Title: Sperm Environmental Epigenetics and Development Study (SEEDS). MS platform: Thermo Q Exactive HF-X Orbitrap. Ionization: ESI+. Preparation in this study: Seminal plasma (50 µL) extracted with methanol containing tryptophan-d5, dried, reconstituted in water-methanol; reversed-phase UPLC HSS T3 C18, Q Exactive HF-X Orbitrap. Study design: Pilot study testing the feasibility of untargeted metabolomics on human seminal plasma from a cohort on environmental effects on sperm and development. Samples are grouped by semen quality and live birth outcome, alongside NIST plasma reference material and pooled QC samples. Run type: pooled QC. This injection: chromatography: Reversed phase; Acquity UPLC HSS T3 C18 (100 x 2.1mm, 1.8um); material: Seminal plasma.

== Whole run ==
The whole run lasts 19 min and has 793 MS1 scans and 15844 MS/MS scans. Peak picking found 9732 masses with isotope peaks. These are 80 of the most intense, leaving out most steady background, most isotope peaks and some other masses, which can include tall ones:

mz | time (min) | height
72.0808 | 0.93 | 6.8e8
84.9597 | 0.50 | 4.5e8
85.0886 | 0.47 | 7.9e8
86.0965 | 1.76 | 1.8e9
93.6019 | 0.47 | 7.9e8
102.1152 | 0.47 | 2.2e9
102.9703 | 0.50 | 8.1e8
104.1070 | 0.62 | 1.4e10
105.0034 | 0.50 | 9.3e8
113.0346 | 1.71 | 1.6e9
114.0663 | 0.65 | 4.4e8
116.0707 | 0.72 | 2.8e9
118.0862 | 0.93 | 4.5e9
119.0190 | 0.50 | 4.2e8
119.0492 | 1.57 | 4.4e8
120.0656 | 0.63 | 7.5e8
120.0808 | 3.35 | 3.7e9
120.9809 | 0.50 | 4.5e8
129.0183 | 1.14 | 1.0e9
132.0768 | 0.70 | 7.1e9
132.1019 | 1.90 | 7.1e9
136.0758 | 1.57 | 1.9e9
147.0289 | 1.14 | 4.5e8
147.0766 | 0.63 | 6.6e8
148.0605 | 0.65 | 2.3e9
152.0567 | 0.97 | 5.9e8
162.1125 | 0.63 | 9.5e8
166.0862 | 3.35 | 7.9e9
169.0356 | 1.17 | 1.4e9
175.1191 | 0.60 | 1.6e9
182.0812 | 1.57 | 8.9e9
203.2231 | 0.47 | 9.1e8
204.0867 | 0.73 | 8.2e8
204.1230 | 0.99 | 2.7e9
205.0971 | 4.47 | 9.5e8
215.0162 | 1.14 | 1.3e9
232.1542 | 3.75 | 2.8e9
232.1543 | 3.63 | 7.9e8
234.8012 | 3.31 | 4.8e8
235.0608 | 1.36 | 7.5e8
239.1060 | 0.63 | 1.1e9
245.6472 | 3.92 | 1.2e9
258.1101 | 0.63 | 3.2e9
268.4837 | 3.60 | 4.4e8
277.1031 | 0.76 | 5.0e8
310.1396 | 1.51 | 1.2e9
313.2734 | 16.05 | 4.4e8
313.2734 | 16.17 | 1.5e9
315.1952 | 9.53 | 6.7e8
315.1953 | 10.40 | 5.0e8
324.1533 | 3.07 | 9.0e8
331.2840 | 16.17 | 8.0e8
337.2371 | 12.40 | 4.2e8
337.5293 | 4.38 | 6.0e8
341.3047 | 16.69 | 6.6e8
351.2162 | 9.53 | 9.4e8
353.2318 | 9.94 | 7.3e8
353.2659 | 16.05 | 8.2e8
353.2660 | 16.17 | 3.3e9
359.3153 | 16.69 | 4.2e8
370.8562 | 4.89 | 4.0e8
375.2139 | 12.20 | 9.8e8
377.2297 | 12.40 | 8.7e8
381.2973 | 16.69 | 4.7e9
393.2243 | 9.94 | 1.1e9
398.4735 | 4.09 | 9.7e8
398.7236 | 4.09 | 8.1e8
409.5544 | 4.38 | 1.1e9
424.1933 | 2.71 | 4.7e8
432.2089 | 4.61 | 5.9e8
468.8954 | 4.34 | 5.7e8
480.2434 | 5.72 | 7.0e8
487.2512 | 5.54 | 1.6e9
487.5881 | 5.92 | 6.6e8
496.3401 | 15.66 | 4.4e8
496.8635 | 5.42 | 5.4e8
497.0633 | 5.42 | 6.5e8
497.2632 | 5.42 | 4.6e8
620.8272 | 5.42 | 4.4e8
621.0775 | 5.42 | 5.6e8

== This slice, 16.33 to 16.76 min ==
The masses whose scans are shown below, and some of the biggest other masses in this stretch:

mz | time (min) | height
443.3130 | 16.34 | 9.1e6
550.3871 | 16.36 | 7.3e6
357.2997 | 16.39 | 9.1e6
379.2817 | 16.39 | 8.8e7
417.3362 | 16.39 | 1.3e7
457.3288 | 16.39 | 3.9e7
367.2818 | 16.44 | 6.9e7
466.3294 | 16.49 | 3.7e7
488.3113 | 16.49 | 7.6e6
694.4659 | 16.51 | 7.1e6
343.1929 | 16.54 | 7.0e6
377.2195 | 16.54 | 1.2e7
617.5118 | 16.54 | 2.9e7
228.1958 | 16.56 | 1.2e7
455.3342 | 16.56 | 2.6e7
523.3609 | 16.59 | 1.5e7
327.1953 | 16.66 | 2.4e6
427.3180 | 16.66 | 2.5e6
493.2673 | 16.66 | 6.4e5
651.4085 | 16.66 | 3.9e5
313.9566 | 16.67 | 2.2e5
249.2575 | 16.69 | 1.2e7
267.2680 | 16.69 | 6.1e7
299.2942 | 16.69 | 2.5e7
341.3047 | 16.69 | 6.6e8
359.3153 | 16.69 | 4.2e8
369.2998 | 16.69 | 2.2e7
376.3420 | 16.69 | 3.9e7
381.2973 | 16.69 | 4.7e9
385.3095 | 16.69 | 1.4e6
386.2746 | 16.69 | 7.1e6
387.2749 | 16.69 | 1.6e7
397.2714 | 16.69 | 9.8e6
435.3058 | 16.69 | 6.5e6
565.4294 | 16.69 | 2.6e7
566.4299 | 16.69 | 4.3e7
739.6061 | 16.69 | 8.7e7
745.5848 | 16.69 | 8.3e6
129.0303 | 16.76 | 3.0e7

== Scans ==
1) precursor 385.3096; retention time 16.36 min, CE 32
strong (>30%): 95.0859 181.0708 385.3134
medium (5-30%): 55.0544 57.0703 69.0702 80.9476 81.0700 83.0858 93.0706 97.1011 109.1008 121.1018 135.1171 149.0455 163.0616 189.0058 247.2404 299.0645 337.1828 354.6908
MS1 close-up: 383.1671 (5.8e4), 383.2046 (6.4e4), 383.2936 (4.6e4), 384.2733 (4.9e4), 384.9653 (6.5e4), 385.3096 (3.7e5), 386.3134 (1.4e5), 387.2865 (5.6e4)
Small ions: 135.1171 C10H15+, 121.1018 C9H13+, 109.1008 C8H13+, 97.1011 C7H13+, 95.0859 C7H11+, 83.0858 C6H11+, 81.0700 C6H9+, 69.0702 C5H9+, 57.0703 C4H9+, 55.0544 C4H7+. Formula: undetermined. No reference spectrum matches.

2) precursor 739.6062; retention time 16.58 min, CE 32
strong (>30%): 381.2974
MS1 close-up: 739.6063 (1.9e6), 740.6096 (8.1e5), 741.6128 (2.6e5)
Probably MG 18:0, C21H42O4, as [2M+Na]+. Another ion of the same compound would help confirm this. Estimated probability 0.76.
Assigned peaks:
- 381.2974 C21H42NaO4+

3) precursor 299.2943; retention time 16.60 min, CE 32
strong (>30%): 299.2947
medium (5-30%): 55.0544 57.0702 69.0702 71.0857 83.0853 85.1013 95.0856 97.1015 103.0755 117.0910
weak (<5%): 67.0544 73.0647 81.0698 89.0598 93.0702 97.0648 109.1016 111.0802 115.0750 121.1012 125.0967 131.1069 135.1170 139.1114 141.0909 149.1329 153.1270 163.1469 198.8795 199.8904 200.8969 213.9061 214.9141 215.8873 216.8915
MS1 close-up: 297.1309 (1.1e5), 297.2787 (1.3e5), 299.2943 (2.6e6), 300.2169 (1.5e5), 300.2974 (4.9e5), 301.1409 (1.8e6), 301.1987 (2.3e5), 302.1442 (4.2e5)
The ion is C19H39O2+. Estimated probability 1.00. Class: Fatty Acyls.
Assigned peaks:
- 55.0544 C4H7+
- 57.0702 C4H9+
- 67.0544 C5H7+
- 69.0702 C5H9+
- 71.0857 C5H11+
- 73.0647 C4H9O+
- 81.0698 C6H9+
- 83.0853 C6H11+
- 85.1013 C6H13+
- 93.0702 C7H9+
- 95.0856 C7H11+
- 97.0648 C6H9O+
- 97.1015 C7H13+
- 103.0755 C5H11O2+
- 109.1016 C8H13+
- 111.0802 C7H11O+
- 115.0750 C6H11O2+
- 117.0910 C6H13O2+
- 121.1012 C9H13+
- 125.0967 C8H13O+
- 131.1069 C7H15O2+
- 135.1170 C10H15+
- 139.1114 C9H15O+
- 149.1329 C11H17+
- 153.1270 C10H17O+
- 299.2947 C19H39O2+ precursor

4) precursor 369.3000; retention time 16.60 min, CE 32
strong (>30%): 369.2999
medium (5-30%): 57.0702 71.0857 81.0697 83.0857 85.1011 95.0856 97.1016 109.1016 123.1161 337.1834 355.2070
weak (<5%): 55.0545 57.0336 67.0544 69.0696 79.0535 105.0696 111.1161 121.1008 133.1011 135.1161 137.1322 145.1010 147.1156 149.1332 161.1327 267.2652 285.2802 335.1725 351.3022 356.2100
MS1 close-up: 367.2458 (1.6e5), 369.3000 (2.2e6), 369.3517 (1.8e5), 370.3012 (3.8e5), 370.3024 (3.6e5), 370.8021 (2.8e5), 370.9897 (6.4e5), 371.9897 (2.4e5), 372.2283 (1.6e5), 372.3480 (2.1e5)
The ion is C22H41O4+. Estimated probability 0.97.
Assigned peaks:
- 55.0545 C4H7+
- 57.0336 C3H5O+
- 57.0702 C4H9+
- 67.0544 C5H7+
- 69.0696 C5H9+
- 71.0857 C5H11+
- 79.0535 C6H7+
- 81.0697 C6H9+
- 83.0857 C6H11+
- 85.1011 C6H13+
- 95.0856 C7H11+
- 97.1016 C7H13+
- 105.0696 C8H9+
- 109.1016 C8H13+
- 111.1161 C8H15+
- 121.1008 C9H13+
- 123.1161 C9H15+
- 133.1011 C10H13+
- 135.1161 C10H15+
- 137.1322 C10H17+
- 145.1010 C11H13+
- 149.1332 C11H17+
- 161.1327 C12H17+
- 369.2999 C22H41O4+ precursor

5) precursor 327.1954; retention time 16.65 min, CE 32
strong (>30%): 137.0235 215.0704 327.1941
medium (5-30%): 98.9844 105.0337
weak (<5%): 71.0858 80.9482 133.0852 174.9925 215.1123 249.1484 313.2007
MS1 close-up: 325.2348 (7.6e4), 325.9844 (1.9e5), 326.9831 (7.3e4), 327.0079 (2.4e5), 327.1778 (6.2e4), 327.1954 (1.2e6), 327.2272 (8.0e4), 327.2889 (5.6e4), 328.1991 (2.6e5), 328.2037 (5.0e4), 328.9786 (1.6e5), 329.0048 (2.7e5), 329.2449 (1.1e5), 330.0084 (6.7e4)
Octabenzone, CCCCCCCCOc1ccc(C(=O)c2ccccc2)c(O)c1; C21H26O3, [M+H]+. No standard was run. Estimated probability 0.92. Class: Benzene and substituted derivatives.
Assigned peaks:
- 105.0337 C7H5O+ benzoyl
- 137.0235 C7H5O3+
- 215.0704 C13H11O3+ (*Oc1ccc(C(=O)c2ccccc2)c(O)c1)
- 249.1484 C15H21O3+ (loss of C6H6)
- 327.1941 C21H27O3+ precursor
Candidates for C21H26O3 [M+H]+, with the chance of each:
- Octabenzone, CCCCCCCCOc1ccc(C(=O)c2ccccc2)c(O)c1 (0.92)
- other (0.08)

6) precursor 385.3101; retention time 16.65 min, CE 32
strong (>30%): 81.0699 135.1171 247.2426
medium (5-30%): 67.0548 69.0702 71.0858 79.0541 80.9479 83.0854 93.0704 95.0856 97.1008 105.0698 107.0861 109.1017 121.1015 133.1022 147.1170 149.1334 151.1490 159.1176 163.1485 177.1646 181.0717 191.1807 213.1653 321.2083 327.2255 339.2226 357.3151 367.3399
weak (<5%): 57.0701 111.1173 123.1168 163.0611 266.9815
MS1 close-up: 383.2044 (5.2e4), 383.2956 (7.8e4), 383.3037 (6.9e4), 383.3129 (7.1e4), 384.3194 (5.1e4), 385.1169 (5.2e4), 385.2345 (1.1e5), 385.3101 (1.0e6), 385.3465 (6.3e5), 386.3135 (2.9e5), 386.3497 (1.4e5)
Tentative composition C26H41O2+. Estimated probability 0.83.
Assigned peaks:
- 57.0701 C4H9+
- 67.0548 C5H7+
- 69.0702 C5H9+
- 71.0858 C5H11+
- 79.0541 C6H7+
- 81.0699 C6H9+
- 83.0854 C6H11+
- 93.0704 C7H9+
- 95.0856 C7H11+
- 97.1008 C7H13+
- 105.0698 C8H9+
- 107.0861 C8H11+
- 109.1017 C8H13+
- 111.1173 C8H15+
- 121.1015 C9H13+
- 123.1168 C9H15+
- 133.1022 C10H13+
- 135.1171 C10H15+
- 147.1170 C11H15+
- 149.1334 C11H17+
- 151.1490 C11H19+
- 159.1176 C12H15+
- 163.1485 C12H19+
- 177.1646 C13H21+
- 247.2426 C18H31+
- 357.3151 C25H41O+ (loss of CO)

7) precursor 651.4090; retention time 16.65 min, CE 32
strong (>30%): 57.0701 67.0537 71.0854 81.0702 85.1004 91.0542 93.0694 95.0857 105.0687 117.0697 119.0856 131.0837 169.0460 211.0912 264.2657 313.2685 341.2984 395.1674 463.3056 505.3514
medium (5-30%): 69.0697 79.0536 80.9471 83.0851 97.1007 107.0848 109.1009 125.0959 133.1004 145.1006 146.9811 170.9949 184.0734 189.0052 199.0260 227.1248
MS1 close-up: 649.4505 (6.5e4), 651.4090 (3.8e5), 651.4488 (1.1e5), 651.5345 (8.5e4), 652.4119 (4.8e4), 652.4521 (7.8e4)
Neutral losses: C6H10O4 to 505.3514. Small ions: 125.0959 C8H13O+, 119.0856 C9H11+, 117.0697 C9H9+, 109.1009 C8H13+, 97.1007 C7H13+, 95.0857 C7H11+, 93.0694 C7H9+, 91.0542 C7H7+, 83.0851 C6H11+, 81.0702 C6H9+, 71.0854 C5H11+, 69.0697 C5H9+, 67.0537 C5H7+, 57.0701 C4H9+. Formula: undetermined. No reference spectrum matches.

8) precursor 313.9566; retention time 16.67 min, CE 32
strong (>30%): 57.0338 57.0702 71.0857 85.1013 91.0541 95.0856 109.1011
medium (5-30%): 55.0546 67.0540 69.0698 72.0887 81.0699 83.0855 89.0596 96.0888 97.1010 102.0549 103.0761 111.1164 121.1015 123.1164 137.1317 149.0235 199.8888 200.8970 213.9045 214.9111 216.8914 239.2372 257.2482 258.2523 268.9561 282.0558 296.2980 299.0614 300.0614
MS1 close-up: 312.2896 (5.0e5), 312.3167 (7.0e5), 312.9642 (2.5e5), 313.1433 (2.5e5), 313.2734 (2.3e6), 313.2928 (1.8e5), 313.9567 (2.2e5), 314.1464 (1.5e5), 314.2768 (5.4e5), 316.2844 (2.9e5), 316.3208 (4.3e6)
Small ions: 111.1164 C8H15+, 109.1011 C8H13+, 102.0549 C4H8NO2+, 97.1010 C7H13+, 95.0856 C7H11+, 91.0541 C7H7+, 89.0596 C4H9O2+, 85.1013 C6H13+, 83.0855 C6H11+, 81.0699 C6H9+, 71.0857 C5H11+, 69.0698 C5H9+, 67.0540 C5H7+, 57.0702 C4H9+, 57.0338 C3H5O+, 55.0546 C4H7+. Formula: undetermined. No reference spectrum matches. The spectrum may be mixed.

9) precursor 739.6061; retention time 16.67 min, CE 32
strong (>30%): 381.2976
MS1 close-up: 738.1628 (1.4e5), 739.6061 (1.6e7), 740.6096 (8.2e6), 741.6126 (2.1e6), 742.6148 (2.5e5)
Probably MG 18:0, C21H42O4, as [2M+Na]+. Another ion of the same compound would help confirm this. Estimated probability 0.85.
Assigned peaks:
- 381.2976 C21H42NaO4+

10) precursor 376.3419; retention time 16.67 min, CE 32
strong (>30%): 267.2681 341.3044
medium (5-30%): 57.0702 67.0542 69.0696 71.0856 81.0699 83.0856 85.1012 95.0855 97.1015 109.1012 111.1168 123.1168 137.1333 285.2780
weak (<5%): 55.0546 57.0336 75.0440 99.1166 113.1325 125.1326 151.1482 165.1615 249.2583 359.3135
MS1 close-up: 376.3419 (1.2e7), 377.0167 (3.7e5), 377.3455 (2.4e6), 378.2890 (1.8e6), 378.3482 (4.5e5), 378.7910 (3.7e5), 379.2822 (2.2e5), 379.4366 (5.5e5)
Comes out with scan 2, and the two masses fit one molecule, C21H42O4, as [2M+Na]+ there and [M+NH4]+ here. [M+NH4]+ of MG 18:0, C21H42O4; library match, given at the level the spectrum supports. Class: monoacylglycerol.
Assigned peaks:
- 71.0856 C5H11+
- 75.0440 C3H7O2+
- 81.0699 C6H9+
- 83.0856 C6H11+
- 85.1012 C6H13+
- 95.0855 C7H11+
- 97.1015 C7H13+
- 99.1166 C7H15+
- 109.1012 C8H13+
- 111.1168 C8H15+
- 113.1325 C8H17+
- 123.1168 C9H15+
- 125.1326 C9H17+
- 137.1333 C10H17+
- 151.1482 C11H19+
- 249.2583 C18H33+
- 267.2681 C18H35O+
- 285.2780 C18H37O2+ (loss of C3H9NO2)
- 341.3044 C21H41O3+ (loss of H2O + NH3)

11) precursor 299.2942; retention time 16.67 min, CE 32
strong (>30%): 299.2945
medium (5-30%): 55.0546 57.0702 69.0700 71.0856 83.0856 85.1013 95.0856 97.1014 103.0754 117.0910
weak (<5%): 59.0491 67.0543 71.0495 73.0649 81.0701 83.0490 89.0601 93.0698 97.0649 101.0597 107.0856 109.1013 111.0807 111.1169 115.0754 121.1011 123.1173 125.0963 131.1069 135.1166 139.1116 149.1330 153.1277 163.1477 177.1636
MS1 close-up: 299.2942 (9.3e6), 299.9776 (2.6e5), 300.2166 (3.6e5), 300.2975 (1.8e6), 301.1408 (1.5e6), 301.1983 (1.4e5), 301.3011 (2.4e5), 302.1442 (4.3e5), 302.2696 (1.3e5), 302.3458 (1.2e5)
Likely formula C19H38O2 ([M+H]+, ion C19H39O2+). Estimated probability 0.95. Class: Fatty Acyls.
Assigned peaks:
- 55.0546 C4H7+
- 57.0702 C4H9+
- 59.0491 C3H7O+
- 67.0543 C5H7+
- 69.0700 C5H9+
- 71.0495 C4H7O+
- 71.0856 C5H11+
- 73.0649 C4H9O+
- 81.0701 C6H9+
- 83.0490 C5H7O+
- 83.0856 C6H11+
- 85.1013 C6H13+
- 93.0698 C7H9+
- 95.0856 C7H11+
- 97.0649 C6H9O+
- 97.1014 C7H13+
- 101.0597 C5H9O2+
- 103.0754 C5H11O2+
- 107.0856 C8H11+
- 109.1013 C8H13+
- 111.0807 C7H11O+
- 111.1169 C8H15+
- 115.0754 C6H11O2+
- 117.0910 C6H13O2+
- 121.1011 C9H13+
- 123.1173 C9H15+
- 125.0963 C8H13O+
- 131.1069 C7H15O2+
- 135.1166 C10H15+
- 139.1116 C9H15O+
- 149.1330 C11H17+
- 153.1277 C10H17O+
- 163.1477 C12H19+
- 299.2945 C19H39O2+ precursor

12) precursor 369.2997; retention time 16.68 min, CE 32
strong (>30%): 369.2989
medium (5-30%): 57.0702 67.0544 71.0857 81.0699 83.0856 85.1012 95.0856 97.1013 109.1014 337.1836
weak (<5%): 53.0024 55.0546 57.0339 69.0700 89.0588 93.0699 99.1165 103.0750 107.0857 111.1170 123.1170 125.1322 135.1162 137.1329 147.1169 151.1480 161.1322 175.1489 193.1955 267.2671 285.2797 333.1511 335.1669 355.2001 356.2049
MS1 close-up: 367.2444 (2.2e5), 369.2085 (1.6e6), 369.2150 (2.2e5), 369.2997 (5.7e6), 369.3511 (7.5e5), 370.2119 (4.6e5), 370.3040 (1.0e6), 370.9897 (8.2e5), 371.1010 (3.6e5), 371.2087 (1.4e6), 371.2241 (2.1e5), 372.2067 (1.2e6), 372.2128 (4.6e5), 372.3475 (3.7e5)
Likely formula C22H40O4 ([M+H]+, ion C22H41O4+). Estimated probability 0.76.
Assigned peaks:
- 55.0546 C4H7+
- 57.0339 C3H5O+
- 57.0702 C4H9+
- 67.0544 C5H7+
- 69.0700 C5H9+
- 71.0857 C5H11+
- 81.0699 C6H9+
- 83.0856 C6H11+
- 85.1012 C6H13+
- 95.0856 C7H11+
- 97.1013 C7H13+
- 109.1014 C8H13+
- 111.1170 C8H15+
- 123.1170 C9H15+
- 137.1329 C10H17+
- 147.1169 C11H15+
- 285.2797 C18H37O2+ (loss of C4H4O2)
- 369.2989 C22H41O4+ precursor
Candidates for C22H40O4 [M+H]+, with the chance of each:
- [(3S)-2-oxooxolan-3-yl] octadecanoate, CCCCCCCCCCCCCCCCCC(=O)OC1CCOC1=O (0.27)
- other (0.73)

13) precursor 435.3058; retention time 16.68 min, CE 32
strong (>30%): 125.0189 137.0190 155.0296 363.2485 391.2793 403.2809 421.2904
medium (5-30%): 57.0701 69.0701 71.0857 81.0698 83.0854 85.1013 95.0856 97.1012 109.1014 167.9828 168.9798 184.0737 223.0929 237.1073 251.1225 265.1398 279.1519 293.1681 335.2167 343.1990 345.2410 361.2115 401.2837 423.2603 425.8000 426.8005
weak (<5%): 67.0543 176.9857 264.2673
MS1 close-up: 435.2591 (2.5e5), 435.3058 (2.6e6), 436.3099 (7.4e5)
Neutral losses: CH4O to 403.2809. Small ions: 109.1014 C8H13+, 97.1012 C7H13+, 95.0856 C7H11+, 85.1013 C6H13+, 83.0854 C6H11+, 81.0698 C6H9+, 71.0857 C5H11+, 69.0701 C5H9+, 57.0701 C4H9+. Formula: undetermined. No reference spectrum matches.

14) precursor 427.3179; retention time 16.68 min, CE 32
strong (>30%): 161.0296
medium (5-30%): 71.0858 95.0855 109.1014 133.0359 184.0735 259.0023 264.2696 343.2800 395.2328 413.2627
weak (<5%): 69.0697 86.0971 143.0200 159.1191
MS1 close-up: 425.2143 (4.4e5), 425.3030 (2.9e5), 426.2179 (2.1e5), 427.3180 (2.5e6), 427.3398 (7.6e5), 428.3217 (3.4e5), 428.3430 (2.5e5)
Small ions: 109.1014 C8H13+, 95.0855 C7H11+, 71.0858 C5H11+. Formula: undetermined. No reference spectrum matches.

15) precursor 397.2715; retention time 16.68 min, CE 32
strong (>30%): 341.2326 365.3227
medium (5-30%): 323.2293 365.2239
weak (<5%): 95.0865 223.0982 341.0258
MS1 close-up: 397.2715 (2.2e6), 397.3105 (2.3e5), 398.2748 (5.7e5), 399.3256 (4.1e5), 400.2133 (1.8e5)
Appears at about the same time as scan 2, and together they fit one molecule, C21H42O4, as [2M+Na]+ there and [M+K]+ here. That would make the ion C21H42KO4+.

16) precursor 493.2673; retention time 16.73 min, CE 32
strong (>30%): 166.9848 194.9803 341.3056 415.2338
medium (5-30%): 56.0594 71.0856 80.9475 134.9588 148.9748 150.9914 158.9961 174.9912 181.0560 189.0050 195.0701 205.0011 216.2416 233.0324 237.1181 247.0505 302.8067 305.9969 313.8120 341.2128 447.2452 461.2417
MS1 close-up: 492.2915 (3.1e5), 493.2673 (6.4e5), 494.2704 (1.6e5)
Neutral losses: CH4O to 461.2417. Small ions: 71.0856 C5H11+. Formula: undetermined. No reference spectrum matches.

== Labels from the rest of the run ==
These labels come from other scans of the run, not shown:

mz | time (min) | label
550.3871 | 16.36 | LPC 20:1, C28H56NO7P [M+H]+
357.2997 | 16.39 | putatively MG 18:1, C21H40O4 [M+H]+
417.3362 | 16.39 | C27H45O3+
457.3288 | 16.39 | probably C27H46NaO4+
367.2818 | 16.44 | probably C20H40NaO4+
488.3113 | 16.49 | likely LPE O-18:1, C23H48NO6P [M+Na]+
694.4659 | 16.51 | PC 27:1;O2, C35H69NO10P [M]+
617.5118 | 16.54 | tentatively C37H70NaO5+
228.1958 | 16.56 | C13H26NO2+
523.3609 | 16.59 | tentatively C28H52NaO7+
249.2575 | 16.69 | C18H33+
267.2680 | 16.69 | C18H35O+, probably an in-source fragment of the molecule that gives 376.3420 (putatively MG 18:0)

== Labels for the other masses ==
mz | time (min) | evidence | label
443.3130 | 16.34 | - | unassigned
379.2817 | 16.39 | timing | probably [M+Na]+ of the molecule that gives 357.2997 (putatively MG 18:1)
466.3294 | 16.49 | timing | probably [M+H]+ of the molecule that gives 488.3113 (likely LPE O-18:1)
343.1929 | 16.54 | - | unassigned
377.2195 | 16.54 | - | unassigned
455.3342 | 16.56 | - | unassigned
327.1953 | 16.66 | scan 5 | Octabenzone, C21H26O3 [M+H]+, usually a lab contaminant
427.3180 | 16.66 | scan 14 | unassigned
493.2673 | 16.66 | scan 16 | unassigned
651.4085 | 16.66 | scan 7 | unassigned
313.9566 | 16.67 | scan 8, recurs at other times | unassigned (perhaps background, or a peak's tail)
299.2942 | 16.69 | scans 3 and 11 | probably C19H38O2 [M+H]+
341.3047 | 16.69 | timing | probably [M+H-H2O]+ of the molecule that gives 376.3420 (putatively MG 18:0)
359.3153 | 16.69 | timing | probably [M+H]+ of the molecule that gives 376.3420 (putatively MG 18:0)
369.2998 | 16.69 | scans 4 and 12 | probably C22H40O4 [M+H]+
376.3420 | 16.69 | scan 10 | putatively MG 18:0, C21H42O4 [M+NH4]+
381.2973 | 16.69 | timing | probably [M+Na]+ of the molecule that gives 376.3420 (putatively MG 18:0)
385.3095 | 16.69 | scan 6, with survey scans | probably an isotope peak of 381.2973, and not the ion that its scan alone suggests
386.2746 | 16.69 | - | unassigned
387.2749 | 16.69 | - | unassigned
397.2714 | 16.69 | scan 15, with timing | probably [M+K]+ of the molecule that gives 376.3420 (putatively MG 18:0)
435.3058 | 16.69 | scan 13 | unassigned
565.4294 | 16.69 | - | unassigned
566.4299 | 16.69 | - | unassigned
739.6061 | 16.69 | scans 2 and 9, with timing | probably [2M+Na]+ of the molecule that gives 376.3420 (putatively MG 18:0)
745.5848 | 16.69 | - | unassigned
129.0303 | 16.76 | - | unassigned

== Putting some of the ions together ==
- At 16.39 min, 2 masses probably come from one molecule, putatively MG 18:1 (C21H40O4): 357.2997 [M+H]+ and 379.2817 [M+Na]+.
- At 16.49 min, 2 masses probably come from one molecule, likely LPE O-18:1 (C23H48NO6P): 488.3113 [M+Na]+ and 466.3294 [M+H]+.
- At 16.69 min, 7 masses probably come from one molecule, putatively MG 18:0 (C21H42O4): 376.3420 [M+NH4]+, 359.3153 [M+H]+, 381.2973 [M+Na]+, 397.2714 [M+K]+, 341.3047 [M+H-H2O]+, 739.6061 [2M+Na]+ and 267.2680 fragment.